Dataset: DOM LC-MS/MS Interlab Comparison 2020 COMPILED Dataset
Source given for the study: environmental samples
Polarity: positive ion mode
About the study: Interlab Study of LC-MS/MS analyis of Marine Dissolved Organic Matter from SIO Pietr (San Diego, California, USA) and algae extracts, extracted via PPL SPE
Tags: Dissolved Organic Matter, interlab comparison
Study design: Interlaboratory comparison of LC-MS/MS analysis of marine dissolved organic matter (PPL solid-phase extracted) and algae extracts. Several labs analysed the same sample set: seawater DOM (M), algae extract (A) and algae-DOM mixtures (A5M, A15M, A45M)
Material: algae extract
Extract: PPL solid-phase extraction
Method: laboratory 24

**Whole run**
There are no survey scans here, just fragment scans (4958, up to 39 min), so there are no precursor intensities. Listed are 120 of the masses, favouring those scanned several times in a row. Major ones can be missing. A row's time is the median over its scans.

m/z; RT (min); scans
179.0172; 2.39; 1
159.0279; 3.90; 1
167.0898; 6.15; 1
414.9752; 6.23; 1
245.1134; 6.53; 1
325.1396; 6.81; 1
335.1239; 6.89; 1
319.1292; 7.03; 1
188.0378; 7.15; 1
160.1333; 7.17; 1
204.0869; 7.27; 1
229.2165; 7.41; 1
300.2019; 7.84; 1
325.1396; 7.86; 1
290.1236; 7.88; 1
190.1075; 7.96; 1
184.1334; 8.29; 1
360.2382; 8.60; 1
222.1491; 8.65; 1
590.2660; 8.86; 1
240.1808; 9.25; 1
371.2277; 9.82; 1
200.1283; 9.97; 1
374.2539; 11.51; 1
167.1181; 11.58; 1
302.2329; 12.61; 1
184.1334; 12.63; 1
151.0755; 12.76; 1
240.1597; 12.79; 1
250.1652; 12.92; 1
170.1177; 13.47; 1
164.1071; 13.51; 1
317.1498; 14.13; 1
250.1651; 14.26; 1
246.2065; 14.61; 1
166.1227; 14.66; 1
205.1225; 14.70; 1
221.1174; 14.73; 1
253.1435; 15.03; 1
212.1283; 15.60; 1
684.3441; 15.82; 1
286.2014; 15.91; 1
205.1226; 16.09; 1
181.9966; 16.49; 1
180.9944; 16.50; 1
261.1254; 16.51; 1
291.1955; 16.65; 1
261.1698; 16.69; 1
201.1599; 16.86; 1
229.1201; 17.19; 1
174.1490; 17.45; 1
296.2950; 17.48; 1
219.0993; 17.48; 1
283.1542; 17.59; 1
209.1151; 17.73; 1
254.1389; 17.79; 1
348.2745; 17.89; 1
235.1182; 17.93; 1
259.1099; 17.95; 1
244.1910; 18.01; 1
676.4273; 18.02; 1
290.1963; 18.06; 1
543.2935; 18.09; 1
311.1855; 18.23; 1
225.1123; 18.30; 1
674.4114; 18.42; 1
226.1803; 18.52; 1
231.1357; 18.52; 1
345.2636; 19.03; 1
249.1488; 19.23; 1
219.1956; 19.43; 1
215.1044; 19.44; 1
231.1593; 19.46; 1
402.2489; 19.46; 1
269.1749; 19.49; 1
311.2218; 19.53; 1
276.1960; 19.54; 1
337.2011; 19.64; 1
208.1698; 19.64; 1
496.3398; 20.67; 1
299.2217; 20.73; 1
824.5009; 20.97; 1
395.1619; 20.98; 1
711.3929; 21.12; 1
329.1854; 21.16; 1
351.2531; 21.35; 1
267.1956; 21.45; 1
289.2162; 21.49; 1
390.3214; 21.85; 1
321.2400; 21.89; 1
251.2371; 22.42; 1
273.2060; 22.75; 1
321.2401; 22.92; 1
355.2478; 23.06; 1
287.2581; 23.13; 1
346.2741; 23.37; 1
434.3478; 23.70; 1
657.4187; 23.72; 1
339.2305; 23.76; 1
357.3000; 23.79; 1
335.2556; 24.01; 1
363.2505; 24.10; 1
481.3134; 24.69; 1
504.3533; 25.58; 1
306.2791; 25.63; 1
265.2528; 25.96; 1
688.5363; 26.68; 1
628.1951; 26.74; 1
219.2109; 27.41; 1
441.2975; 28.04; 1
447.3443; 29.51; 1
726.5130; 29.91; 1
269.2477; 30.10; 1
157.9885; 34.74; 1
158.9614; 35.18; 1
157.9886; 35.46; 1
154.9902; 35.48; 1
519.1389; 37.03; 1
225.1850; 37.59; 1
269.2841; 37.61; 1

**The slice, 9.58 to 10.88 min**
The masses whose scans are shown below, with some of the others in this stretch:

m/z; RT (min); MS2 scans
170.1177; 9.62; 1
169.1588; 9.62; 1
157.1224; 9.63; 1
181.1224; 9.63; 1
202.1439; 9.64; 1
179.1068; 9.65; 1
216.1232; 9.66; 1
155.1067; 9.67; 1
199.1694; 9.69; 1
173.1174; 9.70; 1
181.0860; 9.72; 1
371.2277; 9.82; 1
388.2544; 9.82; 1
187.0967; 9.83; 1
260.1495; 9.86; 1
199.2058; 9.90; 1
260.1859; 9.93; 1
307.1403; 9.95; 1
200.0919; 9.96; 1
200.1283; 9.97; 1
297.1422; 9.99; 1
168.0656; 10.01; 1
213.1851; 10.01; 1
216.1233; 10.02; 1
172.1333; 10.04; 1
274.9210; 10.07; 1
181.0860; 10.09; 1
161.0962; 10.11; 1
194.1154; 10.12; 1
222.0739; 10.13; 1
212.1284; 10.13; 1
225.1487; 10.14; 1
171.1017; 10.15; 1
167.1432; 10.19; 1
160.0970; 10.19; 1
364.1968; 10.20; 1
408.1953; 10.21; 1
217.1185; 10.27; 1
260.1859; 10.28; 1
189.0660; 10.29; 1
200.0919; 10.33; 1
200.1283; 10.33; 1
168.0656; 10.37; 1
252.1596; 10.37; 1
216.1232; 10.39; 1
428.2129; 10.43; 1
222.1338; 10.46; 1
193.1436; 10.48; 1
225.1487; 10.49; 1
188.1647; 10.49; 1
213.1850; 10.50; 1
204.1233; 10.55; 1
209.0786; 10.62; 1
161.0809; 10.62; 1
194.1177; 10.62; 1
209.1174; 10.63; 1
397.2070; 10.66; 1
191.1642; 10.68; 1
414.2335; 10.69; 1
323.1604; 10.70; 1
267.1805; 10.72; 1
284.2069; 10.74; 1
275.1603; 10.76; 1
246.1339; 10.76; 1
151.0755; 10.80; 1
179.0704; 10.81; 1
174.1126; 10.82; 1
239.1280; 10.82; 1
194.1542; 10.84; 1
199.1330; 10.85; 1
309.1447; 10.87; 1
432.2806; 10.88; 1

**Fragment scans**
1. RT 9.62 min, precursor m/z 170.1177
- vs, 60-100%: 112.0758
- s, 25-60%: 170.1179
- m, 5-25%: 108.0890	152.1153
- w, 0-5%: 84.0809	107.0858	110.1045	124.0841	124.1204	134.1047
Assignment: Ion C9H16NO2+, likely [M+H]+ of C9H15NO2; structure open. Estimated probability 0.90.
Assigned peaks: 84.0809: C5H10N+; 112.0758: C6H10NO+; 170.1179: C9H16NO2+ precursor

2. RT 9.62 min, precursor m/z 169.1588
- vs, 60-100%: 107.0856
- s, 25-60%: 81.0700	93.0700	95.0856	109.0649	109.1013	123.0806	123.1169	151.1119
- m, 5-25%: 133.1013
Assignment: Ion C11H21O+, likely [M+H]+ of C11H20O; structure open. Estimated probability 0.90.
Assigned peaks: 81.0700: C6H9+; 95.0856: C7H11+; 107.0856: C8H11+; 109.1013: C8H13+; 123.1169: C9H15+

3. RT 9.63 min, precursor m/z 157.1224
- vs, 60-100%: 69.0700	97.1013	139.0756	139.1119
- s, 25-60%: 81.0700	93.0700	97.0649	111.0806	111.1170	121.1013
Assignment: Ion C9H17O2+, likely [M+H]+ of C9H16O2; structure open. Estimated probability 0.94. Likely class: Lactones.
Assigned peaks: 69.0700: C5H9+; 81.0700: C6H9+; 93.0700: C7H9+; 97.0649: C6H9O+; 97.1013: C7H13+; 111.0806: C7H11O+; 111.1170: C8H15+; 139.1119: C9H15O+
Chance of each structure for C9H16O2 [M+H]+: Hept-trans-2-en-1-yl acetate, CCCCC=CCOC(C)=O, p=3%; hex-2-en-1-yl propanoate, CCCC=CCOC(=O)CC, p=3%; Delta-nonalactone, CCCCC1CCCC(=O)O1, p=3%; Allyl hexanoate, C=CCOC(=O)CCCCC, p=3%; something else, p=88%

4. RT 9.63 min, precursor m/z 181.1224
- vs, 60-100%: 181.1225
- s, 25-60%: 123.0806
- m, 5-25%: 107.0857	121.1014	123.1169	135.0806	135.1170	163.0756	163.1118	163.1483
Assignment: Composition C11H17O2+; not identified further. Estimated probability 1.00.
Assigned peaks: 107.0857: C8H11+; 123.0806: C8H11O+; 123.1169: C9H15+; 135.0806: C9H11O+; 135.1170: C10H15+; 163.1118: C11H15O+; 181.1225: C11H17O2+ precursor
Chance of each structure for C11H16O2 [M+H]+: Dihydroactinidiolide, CC1(C)CCCC2(C)OC(=O)C=C12, p=9%; CC1=C(C)C2(C)CC(=O)OC2(C)C1, p=4%; something else, p=87%

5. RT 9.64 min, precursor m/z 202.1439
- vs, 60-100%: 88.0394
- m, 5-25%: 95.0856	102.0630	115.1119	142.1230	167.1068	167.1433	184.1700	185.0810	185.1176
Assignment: Ion C10H20NO3+, likely [M+H]+ of C10H19NO3; structure open. Estimated probability 0.97.
Assigned peaks: 88.0394: C3H6NO2+; 95.0856: C7H11+; 115.1119: C7H15O+; 142.1230: C8H16NO+; 167.1068: C10H15O2+; 185.1176: C10H17O3+
Chance of each structure for C10H19NO3 [M+H]+: 3-amino-5-oxodecanoic acid, CCCCCC(=O)CC(N)CC(=O)O, p=32%; something else, p=68%

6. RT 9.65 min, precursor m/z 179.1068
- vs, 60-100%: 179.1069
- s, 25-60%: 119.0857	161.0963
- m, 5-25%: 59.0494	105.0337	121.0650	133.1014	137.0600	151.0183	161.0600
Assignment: Composition C11H15O2+; not identified further. Estimated probability 1.00.
Assigned peaks: 59.0494: C3H7O+; 105.0337: C7H5O+; 119.0857: C9H11+; 121.0650: C8H9O+; 133.1014: C10H13+; 137.0600: C8H9O2+; 161.0963: C11H13O+; 179.1069: C11H15O2+ precursor

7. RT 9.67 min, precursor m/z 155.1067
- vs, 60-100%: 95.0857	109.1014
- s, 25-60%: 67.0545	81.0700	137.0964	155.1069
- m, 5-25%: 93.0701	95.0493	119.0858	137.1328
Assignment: Composition C9H15O2+; not identified further. Estimated probability 1.00.
Assigned peaks: 67.0545: C5H7+; 81.0700: C6H9+; 93.0701: C7H9+; 95.0493: C6H7O+; 95.0857: C7H11+; 109.1014: C8H13+; 119.0858: C9H11+; 137.0964: C9H13O+; 155.1069: C9H15O2+ precursor

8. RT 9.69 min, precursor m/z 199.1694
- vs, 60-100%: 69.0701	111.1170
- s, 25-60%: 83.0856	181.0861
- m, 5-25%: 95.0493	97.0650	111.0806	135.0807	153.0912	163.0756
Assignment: Composition C12H23O2+; not identified further. Estimated probability 1.00.
Assigned peaks: 69.0701: C5H9+; 83.0856: C6H11+; 95.0493: C6H7O+; 97.0650: C6H9O+; 111.0806: C7H11O+; 111.1170: C8H15+
Chance of each structure: 5-Dodecanolide, CCCCCCCC1CCCC(=O)O1 as [M+H]+, p=11%; 12-Hydroxy lauric acid, O=C(O)CCCCCCCCCCCO as [M+H-H2O]+, p=6%; something else, p=83%

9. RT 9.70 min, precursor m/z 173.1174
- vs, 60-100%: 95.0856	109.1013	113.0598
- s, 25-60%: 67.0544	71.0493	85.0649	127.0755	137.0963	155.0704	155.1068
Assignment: Ion C9H17O3+, likely [M+H]+ of C9H16O3; structure open. Estimated probability 0.97.
Assigned peaks: 67.0544: C5H7+; 71.0493: C4H7O+; 85.0649: C5H9O+; 95.0856: C7H11+; 109.1013: C8H13+; 113.0598: C6H9O2+; 127.0755: C7H11O2+; 137.0963: C9H13O+; 155.1068: C9H15O2+

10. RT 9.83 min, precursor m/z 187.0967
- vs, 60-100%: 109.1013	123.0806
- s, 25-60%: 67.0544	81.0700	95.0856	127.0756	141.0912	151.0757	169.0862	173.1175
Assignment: Ion C9H15O4+, likely [M+H]+ of C9H14O4; structure open. A better scan would help confirm this. Estimated probability 0.89.
Assigned peaks: 67.0544: C5H7+; 81.0700: C6H9+; 95.0856: C7H11+; 109.1013: C8H13+; 123.0806: C8H11O+; 127.0756: C7H11O2+; 141.0912: C8H13O2+; 151.0757: C9H11O2+; 169.0862: C9H13O3+

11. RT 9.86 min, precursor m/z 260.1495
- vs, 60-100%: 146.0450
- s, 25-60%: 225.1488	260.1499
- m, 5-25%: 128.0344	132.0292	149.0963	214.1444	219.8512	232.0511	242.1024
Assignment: Ion C12H22NO5+, likely [M+H]+ of C12H21NO5; structure open. Estimated probability 0.80.
Assigned peaks: 128.0344: C5H6NO3+; 132.0292: C4H6NO4+; 146.0450: C5H8NO4+; 149.0963: C10H13O+; 214.1444: C11H20NO3+; 260.1499: C12H22NO5+ precursor

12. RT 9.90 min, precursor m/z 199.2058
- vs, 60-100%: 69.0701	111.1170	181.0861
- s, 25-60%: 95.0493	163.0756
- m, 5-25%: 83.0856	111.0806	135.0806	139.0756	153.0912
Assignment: Ion C13H27O+, likely [M+H]+ of C13H26O; structure open.

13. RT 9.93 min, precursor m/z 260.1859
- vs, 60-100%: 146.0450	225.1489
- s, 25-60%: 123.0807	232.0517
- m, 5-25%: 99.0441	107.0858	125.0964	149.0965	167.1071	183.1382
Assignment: Best ion formula, uncertain: C13H26NO4+. Estimated probability 0.85.
Assigned peaks: 99.0441: C5H7O2+; 107.0858: C8H11+; 123.0807: C8H11O+; 125.0964: C8H13O+; 149.0965: C10H13O+; 167.1071: C10H15O2+; 183.1382: C11H19O2+; 225.1489: C13H21O3+

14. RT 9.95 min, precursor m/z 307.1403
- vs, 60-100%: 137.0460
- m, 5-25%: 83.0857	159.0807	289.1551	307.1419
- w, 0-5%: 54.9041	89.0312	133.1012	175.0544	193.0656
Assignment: Candidate ion formulas, none certain: C14H19N4O4+ 0.72. Top candidate: [M+H]+ of C14H18N4O4. Assuming C14H19N4O4+: fragments: 159.0807 C11H11O+, 137.0460 C5H5N4O+, 83.0857 C6H11+. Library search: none.

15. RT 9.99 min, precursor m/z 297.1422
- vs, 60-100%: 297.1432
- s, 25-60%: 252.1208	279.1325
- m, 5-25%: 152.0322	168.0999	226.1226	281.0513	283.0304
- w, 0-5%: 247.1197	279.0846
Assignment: Ion C12H22N2NaO5+, likely [M+Na]+ of C12H22N2O5; structure open. Estimated probability 0.71. Likely class: Carboxylic acids and derivatives.
Assigned peaks: 152.0322: C5H7NNaO3+; 168.0999: C7H15NNaO2+; 252.1208: C11H19NNaO4+; 279.1325: C12H20N2NaO4+; 297.1432: C12H22N2NaO5+ precursor
Chance of each structure for C12H22N2O5 [M+Na]+: 7-[[(4S)-4-amino-4-carboxybutanoyl]amino]heptanoic acid, NC(CCC(=O)NCCCCCCC(=O)O)C(=O)O, p=12%; something else, p=88%

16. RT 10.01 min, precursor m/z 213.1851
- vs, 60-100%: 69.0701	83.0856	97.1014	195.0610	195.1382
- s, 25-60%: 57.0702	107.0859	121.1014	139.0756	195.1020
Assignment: Ion C13H25O2+, likely [M+H]+ of C13H24O2; structure open. Estimated probability 0.81.
Assigned peaks: 57.0702: C4H9+; 69.0701: C5H9+; 83.0856: C6H11+; 97.1014: C7H13+; 107.0859: C8H11+

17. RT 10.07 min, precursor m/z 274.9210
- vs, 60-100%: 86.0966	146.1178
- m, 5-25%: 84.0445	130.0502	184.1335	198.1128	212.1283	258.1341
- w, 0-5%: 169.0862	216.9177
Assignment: Formula: undetermined. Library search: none.

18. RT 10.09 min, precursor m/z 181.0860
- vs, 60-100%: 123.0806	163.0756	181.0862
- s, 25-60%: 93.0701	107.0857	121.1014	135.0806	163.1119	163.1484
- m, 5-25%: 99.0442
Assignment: Composition C10H13O3+; not identified further. Estimated probability 1.00.
Assigned peaks: 93.0701: C7H9+; 99.0442: C5H7O2+; 107.0857: C8H11+; 123.0806: C8H11O+; 135.0806: C9H11O+; 163.0756: C10H11O2+; 181.0862: C10H13O3+ precursor

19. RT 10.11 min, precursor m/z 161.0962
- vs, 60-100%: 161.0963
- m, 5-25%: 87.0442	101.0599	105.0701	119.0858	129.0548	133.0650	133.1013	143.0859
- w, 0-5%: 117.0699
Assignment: Composition C11H13O+; not identified further. Estimated probability 0.94.
Assigned peaks: 105.0701: C8H9+; 117.0699: C9H9+; 119.0858: C9H11+; 133.0650: C9H9O+; 133.1013: C10H13+; 143.0859: C11H11+; 161.0963: C11H13O+ precursor

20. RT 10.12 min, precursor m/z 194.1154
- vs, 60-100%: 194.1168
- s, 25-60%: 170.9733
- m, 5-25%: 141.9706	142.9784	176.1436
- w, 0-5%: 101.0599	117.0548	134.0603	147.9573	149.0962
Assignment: Composition C9H17NNaO2+; not identified further. Another ion of the same compound would help confirm this.

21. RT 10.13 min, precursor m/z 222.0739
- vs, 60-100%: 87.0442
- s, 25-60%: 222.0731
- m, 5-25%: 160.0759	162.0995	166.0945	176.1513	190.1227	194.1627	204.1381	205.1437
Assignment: Best ion formula, uncertain: C9H13NNaO4+. Another ion of the same compound would help confirm this. Estimated probability 0.80.
Assigned peaks: 87.0442: C4H7O2+; 222.0731: C9H13NNaO4+ precursor

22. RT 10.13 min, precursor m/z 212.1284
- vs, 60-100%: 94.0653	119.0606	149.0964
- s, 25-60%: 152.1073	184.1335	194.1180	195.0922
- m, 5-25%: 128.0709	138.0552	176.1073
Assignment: Mass differences fit H2O to 194.1180, CO to 184.1335, 2 H2O to 176.1073, C2H4O2 to 152.1073. Fragments with one fitting formula: 152.1073 C9H14NO+, 149.0964 C10H13O+, 138.0552 C7H8NO2+, 128.0709 C6H10NO2+, 94.0653 C6H8N+. Formula: undetermined. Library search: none.

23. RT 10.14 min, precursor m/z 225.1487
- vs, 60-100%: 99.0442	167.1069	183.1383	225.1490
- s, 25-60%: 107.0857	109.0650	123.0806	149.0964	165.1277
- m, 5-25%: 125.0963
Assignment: Composition C13H21O3+; not identified further. Estimated probability 1.00.
Assigned peaks: 99.0442: C5H7O2+; 107.0857: C8H11+; 109.0650: C7H9O+; 123.0806: C8H11O+; 125.0963: C8H13O+; 149.0964: C10H13O+; 165.1277: C11H17O+; 167.1069: C10H15O2+; 183.1383: C11H19O2+; 225.1490: C13H21O3+ precursor

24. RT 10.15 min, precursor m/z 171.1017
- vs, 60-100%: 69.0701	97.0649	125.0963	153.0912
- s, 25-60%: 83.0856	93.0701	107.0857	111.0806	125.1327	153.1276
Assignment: Composition C9H15O3+; not identified further. Estimated probability 1.00.
Assigned peaks: 69.0701: C5H9+; 83.0856: C6H11+; 93.0701: C7H9+; 97.0649: C6H9O+; 107.0857: C8H11+; 111.0806: C7H11O+; 125.0963: C8H13O+; 153.0912: C9H13O2+

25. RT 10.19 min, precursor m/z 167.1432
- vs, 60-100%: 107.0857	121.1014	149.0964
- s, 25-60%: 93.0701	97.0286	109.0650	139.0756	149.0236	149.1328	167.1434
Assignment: Composition C11H19O+; not identified further. Estimated probability 1.00.
Assigned peaks: 93.0701: C7H9+; 107.0857: C8H11+; 109.0650: C7H9O+; 149.1328: C11H17+; 167.1434: C11H19O+ precursor

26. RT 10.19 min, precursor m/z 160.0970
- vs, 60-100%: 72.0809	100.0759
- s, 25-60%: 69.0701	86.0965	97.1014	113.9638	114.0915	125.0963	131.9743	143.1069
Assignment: Ion C7H14NO3+, likely [M+H]+ of C7H13NO3; structure open. Estimated probability 0.86.
Assigned peaks: 69.0701: C5H9+; 72.0809: C4H10N+; 86.0965: C5H12N+; 100.0759: C5H10NO+; 114.0915: C6H12NO+

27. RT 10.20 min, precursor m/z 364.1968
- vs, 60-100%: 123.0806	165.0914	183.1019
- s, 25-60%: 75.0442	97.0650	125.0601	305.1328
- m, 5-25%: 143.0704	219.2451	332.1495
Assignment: Candidate ion formulas, none certain: C16H30NO8+ 0.69. Assuming C16H30NO8+: peaks explained: 183.1019 C10H15O3+, 165.0914 C10H13O2+, 143.0704 C7H11O3+, 125.0601 C7H9O2+, 123.0806 C8H11O+, 97.0650 C6H9O+, 75.0442 C3H7O2+. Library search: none.

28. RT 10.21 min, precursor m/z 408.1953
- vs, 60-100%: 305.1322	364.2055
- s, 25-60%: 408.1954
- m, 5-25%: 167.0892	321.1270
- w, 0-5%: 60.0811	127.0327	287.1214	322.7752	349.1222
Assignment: Best ion formula, uncertain: C20H30N3O4S+. Estimated probability 0.85.
Assigned peaks: 167.0892: C10H15S+; 305.1322: C16H21N2O2S+; 321.1270: C16H21N2O3S+; 349.1222: C17H21N2O4S+; 364.2055: C19H30N3O2S+; 408.1954: C20H30N3O4S+ precursor

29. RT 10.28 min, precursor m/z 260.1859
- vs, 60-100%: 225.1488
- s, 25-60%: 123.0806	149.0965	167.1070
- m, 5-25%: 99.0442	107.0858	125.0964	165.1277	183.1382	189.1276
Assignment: Ion C13H26NO4+, likely [M+NH4]+ of C13H22O4; structure open. Estimated probability 0.97.
Assigned peaks: 99.0442: C5H7O2+; 107.0858: C8H11+; 123.0806: C8H11O+; 125.0964: C8H13O+; 149.0965: C10H13O+; 165.1277: C11H17O+; 167.1070: C10H15O2+; 183.1382: C11H19O2+; 189.1276: C13H17O+; 225.1488: C13H21O3+

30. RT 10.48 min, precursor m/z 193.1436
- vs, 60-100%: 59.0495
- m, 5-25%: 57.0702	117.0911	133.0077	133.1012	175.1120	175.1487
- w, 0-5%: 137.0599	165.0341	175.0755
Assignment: Ion C9H21O4+, likely [M+H]+ of C9H20O4; structure open. Estimated probability 0.92. Likely class: Organooxygen compounds.
Assigned peaks: 57.0702: C4H9+; 59.0495: C3H7O+; 117.0911: C6H13O2+
Chance of each structure for C9H20O4 [M+H]+: 2-[2-(2-hydroxypropoxy)propoxy]propan-1-ol, CC(O)COC(C)COC(C)CO, p=17%; 3-[3-(3-hydroxypropoxy)propoxy]propan-1-ol, OCCCOCCCOCCCO, p=7%; something else, p=76%

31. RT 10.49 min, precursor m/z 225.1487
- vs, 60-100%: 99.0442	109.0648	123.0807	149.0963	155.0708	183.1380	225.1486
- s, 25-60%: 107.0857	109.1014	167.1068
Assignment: Composition C13H21O3+; not identified further. Estimated probability 1.00.
Assigned peaks: 99.0442: C5H7O2+; 107.0857: C8H11+; 109.0648: C7H9O+; 109.1014: C8H13+; 123.0807: C8H11O+; 149.0963: C10H13O+; 155.0708: C8H11O3+; 167.1068: C10H15O2+; 183.1380: C11H19O2+; 225.1486: C13H21O3+ precursor

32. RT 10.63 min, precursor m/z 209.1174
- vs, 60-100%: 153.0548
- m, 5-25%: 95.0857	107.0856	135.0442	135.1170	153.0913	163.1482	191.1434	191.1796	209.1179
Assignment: Composition C12H17O3+; not identified further. Estimated probability 0.99.
Assigned peaks: 95.0857: C7H11+; 107.0856: C8H11+; 135.0442: C8H7O2+; 135.1170: C10H15+; 153.0548: C8H9O3+; 153.0913: C9H13O2+; 209.1179: C12H17O3+ precursor

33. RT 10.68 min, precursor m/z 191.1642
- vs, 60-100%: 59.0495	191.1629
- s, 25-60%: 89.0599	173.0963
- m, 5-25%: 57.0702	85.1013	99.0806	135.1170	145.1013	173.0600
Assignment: Fragments with one fitting formula: 89.0599 C4H9O2+, 85.1013 C6H13+, 59.0495 C3H7O+, 57.0702 C4H9+. Possible markers: 89.0599 (polyethylene glycol unit). Formula: undetermined. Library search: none.

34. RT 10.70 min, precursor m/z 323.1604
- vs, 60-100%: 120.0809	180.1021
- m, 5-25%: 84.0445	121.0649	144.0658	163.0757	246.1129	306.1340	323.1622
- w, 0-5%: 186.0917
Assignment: Composition C16H23N2O5+; not identified further. Estimated probability 1.00. Likely class: Carboxylic acids and derivatives.
Assigned peaks: 84.0445: C4H6NO+; 120.0809: C8H10N+; 121.0649: C8H9O+; 144.0658: C6H10NO3+; 163.0757: C10H11O2+; 180.1021: C10H14NO2+; 186.0917: C12H12NO+; 246.1129: C14H16NO3+; 306.1340: C16H20NO5+; 323.1622: C16H23N2O5+ precursor

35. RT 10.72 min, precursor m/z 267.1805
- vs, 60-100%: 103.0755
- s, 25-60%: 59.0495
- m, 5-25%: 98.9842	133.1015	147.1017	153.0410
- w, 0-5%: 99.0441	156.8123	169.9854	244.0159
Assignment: [M+H]+ of C12H26O6; best candidate, uncertain: 2,5,8,11,14,17-Hexaoxaoctadecane, COCCOCCOCCOCCOCCOC. Estimated probability 0.54. Likely class: Organooxygen compounds.
Assigned peaks: 59.0495: C3H7O+; 103.0755: C5H11O2+; 133.1015: C10H13+; 147.1017: C7H15O3+
Chance of each structure for C12H26O6 [M+H]+: 2,5,8,11,14,17-Hexaoxaoctadecane, COCCOCCOCCOCCOCCOC, p=54%; something else, p=46%

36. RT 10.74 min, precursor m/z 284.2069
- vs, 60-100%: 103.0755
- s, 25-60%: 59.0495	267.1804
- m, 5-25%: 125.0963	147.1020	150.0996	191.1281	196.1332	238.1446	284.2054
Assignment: Comes out with scan 35, and the two masses fit one molecule, C12H26O6, as [M+H]+ there and [M+NH4]+ here. Likely 2,5,8,11,14,17-Hexaoxaoctadecane, COCCOCCOCCOCCOCCOC (C12H26O6, [M+NH4]+). Estimated probability 0.81. Likely class: Organooxygen compounds.
Assigned peaks: 59.0495: C3H7O+; 103.0755: C5H11O2+; 125.0963: C8H13O+; 147.1020: C7H15O3+; 191.1281: C9H19O4+; 196.1332: C11H18NO2+; 267.1804: C12H27O6+; 284.2054: C12H30NO6+ precursor
Chance of each structure for C12H26O6 [M+NH4]+: 2,5,8,11,14,17-Hexaoxaoctadecane, COCCOCCOCCOCCOCCOC, p=81%; something else, p=19%

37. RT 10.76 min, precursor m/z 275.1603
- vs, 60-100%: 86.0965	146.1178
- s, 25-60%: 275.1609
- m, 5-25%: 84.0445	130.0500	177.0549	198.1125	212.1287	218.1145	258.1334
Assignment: Ion C12H23N2O5+, likely [M+H]+ of C12H22N2O5; structure open. Estimated probability 0.97. Likely class: Carboxylic acids and derivatives.
Assigned peaks: 84.0445: C4H6NO+; 86.0965: C5H12N+; 130.0500: C5H8NO3+; 146.1178: C7H16NO2+; 198.1125: C10H16NO3+; 212.1287: C11H18NO3+; 258.1334: C12H20NO5+; 275.1609: C12H23N2O5+ precursor
Chance of each structure for C12H22N2O5 [M+H]+: COC(=O)C(CC(C)C)NC(=O)CCC(N)C(=O)O (in silico), p=23%; something else, p=77%

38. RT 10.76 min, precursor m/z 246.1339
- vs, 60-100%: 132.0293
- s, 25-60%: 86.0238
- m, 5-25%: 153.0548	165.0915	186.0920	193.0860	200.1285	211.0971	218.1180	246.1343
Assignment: Ion C11H20NO5+, likely [M+H]+ of C11H19NO5; structure open. Estimated probability 0.92. Likely class: Carboxylic acids and derivatives.
Assigned peaks: 86.0238: C3H4NO2+; 132.0293: C4H6NO4+; 153.0548: C8H9O3+; 165.0915: C10H13O2+; 193.0860: C11H13O3+; 200.1285: C10H18NO3+; 211.0971: C11H15O4+; 246.1343: C11H20NO5+ precursor

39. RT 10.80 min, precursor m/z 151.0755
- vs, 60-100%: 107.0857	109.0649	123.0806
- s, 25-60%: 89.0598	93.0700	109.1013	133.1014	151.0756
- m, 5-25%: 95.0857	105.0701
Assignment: Composition C9H11O2+; not identified further. Estimated probability 1.00.
Assigned peaks: 93.0700: C7H9+; 95.0857: C7H11+; 105.0701: C8H9+; 107.0857: C8H11+; 109.0649: C7H9O+; 123.0806: C8H11O+; 151.0756: C9H11O2+ precursor

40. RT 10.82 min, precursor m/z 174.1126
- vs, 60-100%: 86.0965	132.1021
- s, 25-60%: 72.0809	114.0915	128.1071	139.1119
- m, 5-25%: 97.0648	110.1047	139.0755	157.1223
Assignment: Ion C8H16NO3+, likely [M+H]+ of C8H15NO3; structure open. Estimated probability 1.00.
Assigned peaks: 72.0809: C4H10N+; 86.0965: C5H12N+; 97.0648: C6H9O+; 114.0915: C6H12NO+; 128.1071: C7H14NO+; 132.1021: C6H14NO2+; 139.0755: C8H11O2+
Chance of each structure for C8H15NO3 [M+H]+: N-acetyl-l-leucine, CC(=O)NC(CC(C)C)C(=O)O, p=44%; N-acetyl-d-norleucine, CCCCC(NC(C)=O)C(=O)O, p=18%; N-Acetyl-allo-isoleucine, CCC(C)C(NC(C)=O)C(=O)O, p=8%; something else, p=30%

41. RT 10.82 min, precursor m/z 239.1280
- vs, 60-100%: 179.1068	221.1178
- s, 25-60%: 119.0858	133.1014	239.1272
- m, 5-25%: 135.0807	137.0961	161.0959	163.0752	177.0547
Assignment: Ion C13H19O4+, likely [M+H]+ of C13H18O4; structure open. Estimated probability 0.77.
Assigned peaks: 119.0858: C9H11+; 133.1014: C10H13+; 135.0807: C9H11O+; 137.0961: C9H13O+; 161.0959: C11H13O+; 163.0752: C10H11O2+; 177.0547: C10H9O3+; 179.1068: C11H15O2+; 221.1178: C13H17O3+; 239.1272: C13H19O4+ precursor

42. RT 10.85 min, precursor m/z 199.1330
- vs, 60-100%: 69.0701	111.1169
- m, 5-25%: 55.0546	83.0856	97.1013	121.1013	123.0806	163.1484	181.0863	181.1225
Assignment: Composition C11H19O3+; not identified further. Estimated probability 0.99.
Assigned peaks: 55.0546: C4H7+; 69.0701: C5H9+; 83.0856: C6H11+; 97.1013: C7H13+; 111.1169: C8H15+; 123.0806: C8H11O+; 181.1225: C11H17O2+

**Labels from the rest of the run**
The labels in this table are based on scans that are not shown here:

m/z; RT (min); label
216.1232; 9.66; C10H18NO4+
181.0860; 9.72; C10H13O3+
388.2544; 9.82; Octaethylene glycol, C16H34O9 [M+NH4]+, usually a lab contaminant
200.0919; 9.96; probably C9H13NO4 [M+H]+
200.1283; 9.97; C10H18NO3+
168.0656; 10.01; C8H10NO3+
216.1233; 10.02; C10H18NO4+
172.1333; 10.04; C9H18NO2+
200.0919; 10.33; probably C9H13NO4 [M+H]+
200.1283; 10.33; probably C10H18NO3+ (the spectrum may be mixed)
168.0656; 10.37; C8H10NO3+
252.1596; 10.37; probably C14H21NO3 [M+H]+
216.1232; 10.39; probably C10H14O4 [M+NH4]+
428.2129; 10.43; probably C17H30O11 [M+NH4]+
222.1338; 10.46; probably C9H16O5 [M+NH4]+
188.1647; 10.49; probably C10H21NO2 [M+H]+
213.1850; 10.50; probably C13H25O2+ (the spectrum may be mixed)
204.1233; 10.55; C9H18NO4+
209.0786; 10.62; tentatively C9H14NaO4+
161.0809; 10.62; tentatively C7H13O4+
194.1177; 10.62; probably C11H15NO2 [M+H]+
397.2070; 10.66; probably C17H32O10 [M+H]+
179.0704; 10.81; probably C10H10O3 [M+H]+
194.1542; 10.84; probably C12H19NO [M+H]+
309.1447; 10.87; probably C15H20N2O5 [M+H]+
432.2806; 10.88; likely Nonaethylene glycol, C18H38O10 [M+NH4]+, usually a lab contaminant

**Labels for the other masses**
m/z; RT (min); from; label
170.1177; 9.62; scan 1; probably C9H15NO2 [M+H]+
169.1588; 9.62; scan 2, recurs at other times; probably C11H20O [M+H]+ (perhaps background, or a peak's tail)
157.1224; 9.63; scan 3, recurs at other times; probably C9H16O2 [M+H]+ (perhaps background, or a peak's tail)
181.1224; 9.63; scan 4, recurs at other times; C11H17O2+ (perhaps background, or a peak's tail)
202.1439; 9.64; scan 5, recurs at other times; probably C10H19NO3 [M+H]+ (perhaps background, or a peak's tail)
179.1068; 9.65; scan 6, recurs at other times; C11H15O2+ (perhaps background, or a peak's tail)
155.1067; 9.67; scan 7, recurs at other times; C9H15O2+ (perhaps background, or a peak's tail)
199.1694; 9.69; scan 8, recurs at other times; C12H23O2+ (perhaps background, or a peak's tail)
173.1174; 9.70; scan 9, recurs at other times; probably C9H16O3 [M+H]+ (perhaps background, or a peak's tail)
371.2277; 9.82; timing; probably [M+H]+ of the molecule that gives 388.2544 (Octaethylene glycol), usually a lab contaminant
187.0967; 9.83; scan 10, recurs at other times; probably C9H14O4 [M+H]+ (perhaps background, or a peak's tail)
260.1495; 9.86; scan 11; probably C12H21NO5 [M+H]+
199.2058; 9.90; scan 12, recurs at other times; probably C13H26O [M+H]+ (perhaps background, or a peak's tail)
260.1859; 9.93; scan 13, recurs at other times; tentatively C13H26NO4+ (perhaps background, or a peak's tail)
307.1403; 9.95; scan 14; not assigned
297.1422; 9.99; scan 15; probably C12H22N2O5 [M+Na]+
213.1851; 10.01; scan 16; probably C13H24O2 [M+H]+
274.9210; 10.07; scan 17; not assigned
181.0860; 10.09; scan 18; C10H13O3+
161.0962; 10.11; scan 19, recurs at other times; C11H13O+ (perhaps background, or a peak's tail)
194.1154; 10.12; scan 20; probably C9H17NNaO2+
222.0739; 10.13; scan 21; tentatively C9H13NNaO4+
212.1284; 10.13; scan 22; not assigned
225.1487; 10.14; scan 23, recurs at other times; C13H21O3+ (perhaps background, or a peak's tail)
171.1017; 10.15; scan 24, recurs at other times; C9H15O3+ (perhaps background, or a peak's tail)
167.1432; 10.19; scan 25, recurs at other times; C11H19O+ (perhaps background, or a peak's tail)
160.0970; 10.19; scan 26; probably C7H13NO3 [M+H]+
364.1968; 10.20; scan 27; not assigned
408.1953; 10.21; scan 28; tentatively C20H30N3O4S+
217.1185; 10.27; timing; probably [M+NH4]+ of the molecule that gives 200.0919 (C9H13NO4)
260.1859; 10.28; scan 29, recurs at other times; probably C13H22O4 [M+NH4]+ (perhaps background, or a peak's tail)
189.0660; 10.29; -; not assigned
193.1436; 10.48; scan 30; probably C9H20O4 [M+H]+
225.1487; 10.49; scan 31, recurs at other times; C13H21O3+ (perhaps background, or a peak's tail)
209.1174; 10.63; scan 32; C12H17O3+
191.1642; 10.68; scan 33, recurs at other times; not assigned (perhaps background, or a peak's tail)
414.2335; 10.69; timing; probably [M+NH4]+ of the molecule that gives 397.2070 (C17H32O10)
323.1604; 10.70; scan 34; C16H23N2O5+
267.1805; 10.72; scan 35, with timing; probably [M+H]+ of the molecule that gives 284.2069 (likely 2,5,8,11,14,17-Hexaoxaoctadecane), usually a lab contaminant
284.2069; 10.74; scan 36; likely 2,5,8,11,14,17-Hexaoxaoctadecane, C12H26O6 [M+NH4]+, usually a lab contaminant
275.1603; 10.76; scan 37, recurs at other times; probably C12H22N2O5 [M+H]+ (perhaps background, or a peak's tail)
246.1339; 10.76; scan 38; probably C11H19NO5 [M+H]+
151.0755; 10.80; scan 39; C9H11O2+
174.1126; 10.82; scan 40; probably C8H15NO3 [M+H]+
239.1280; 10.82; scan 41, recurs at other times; probably C13H18O4 [M+H]+ (perhaps background, or a peak's tail)
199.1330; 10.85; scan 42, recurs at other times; C11H19O3+ (perhaps background, or a peak's tail)

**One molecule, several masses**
- At 9.82 min, 2 masses probably come from one molecule, Octaethylene glycol (C16H34O9), usually a lab contaminant: 388.2544 [M+NH4]+ and 371.2277 [M+H]+.
- At 10.33 min, 2 masses probably come from one molecule, C9H13NO4: 200.0919 [M+H]+ and 217.1185 [M+NH4]+.
- At 10.66 min, 2 masses probably come from one molecule, C17H32O10: 397.2070 [M+H]+ and 414.2335 [M+NH4]+.
- At 10.74 min, 2 masses probably come from one molecule, likely 2,5,8,11,14,17-Hexaoxaoctadecane (C12H26O6), usually a lab contaminant: 284.2069 [M+NH4]+ and 267.1805 [M+H]+.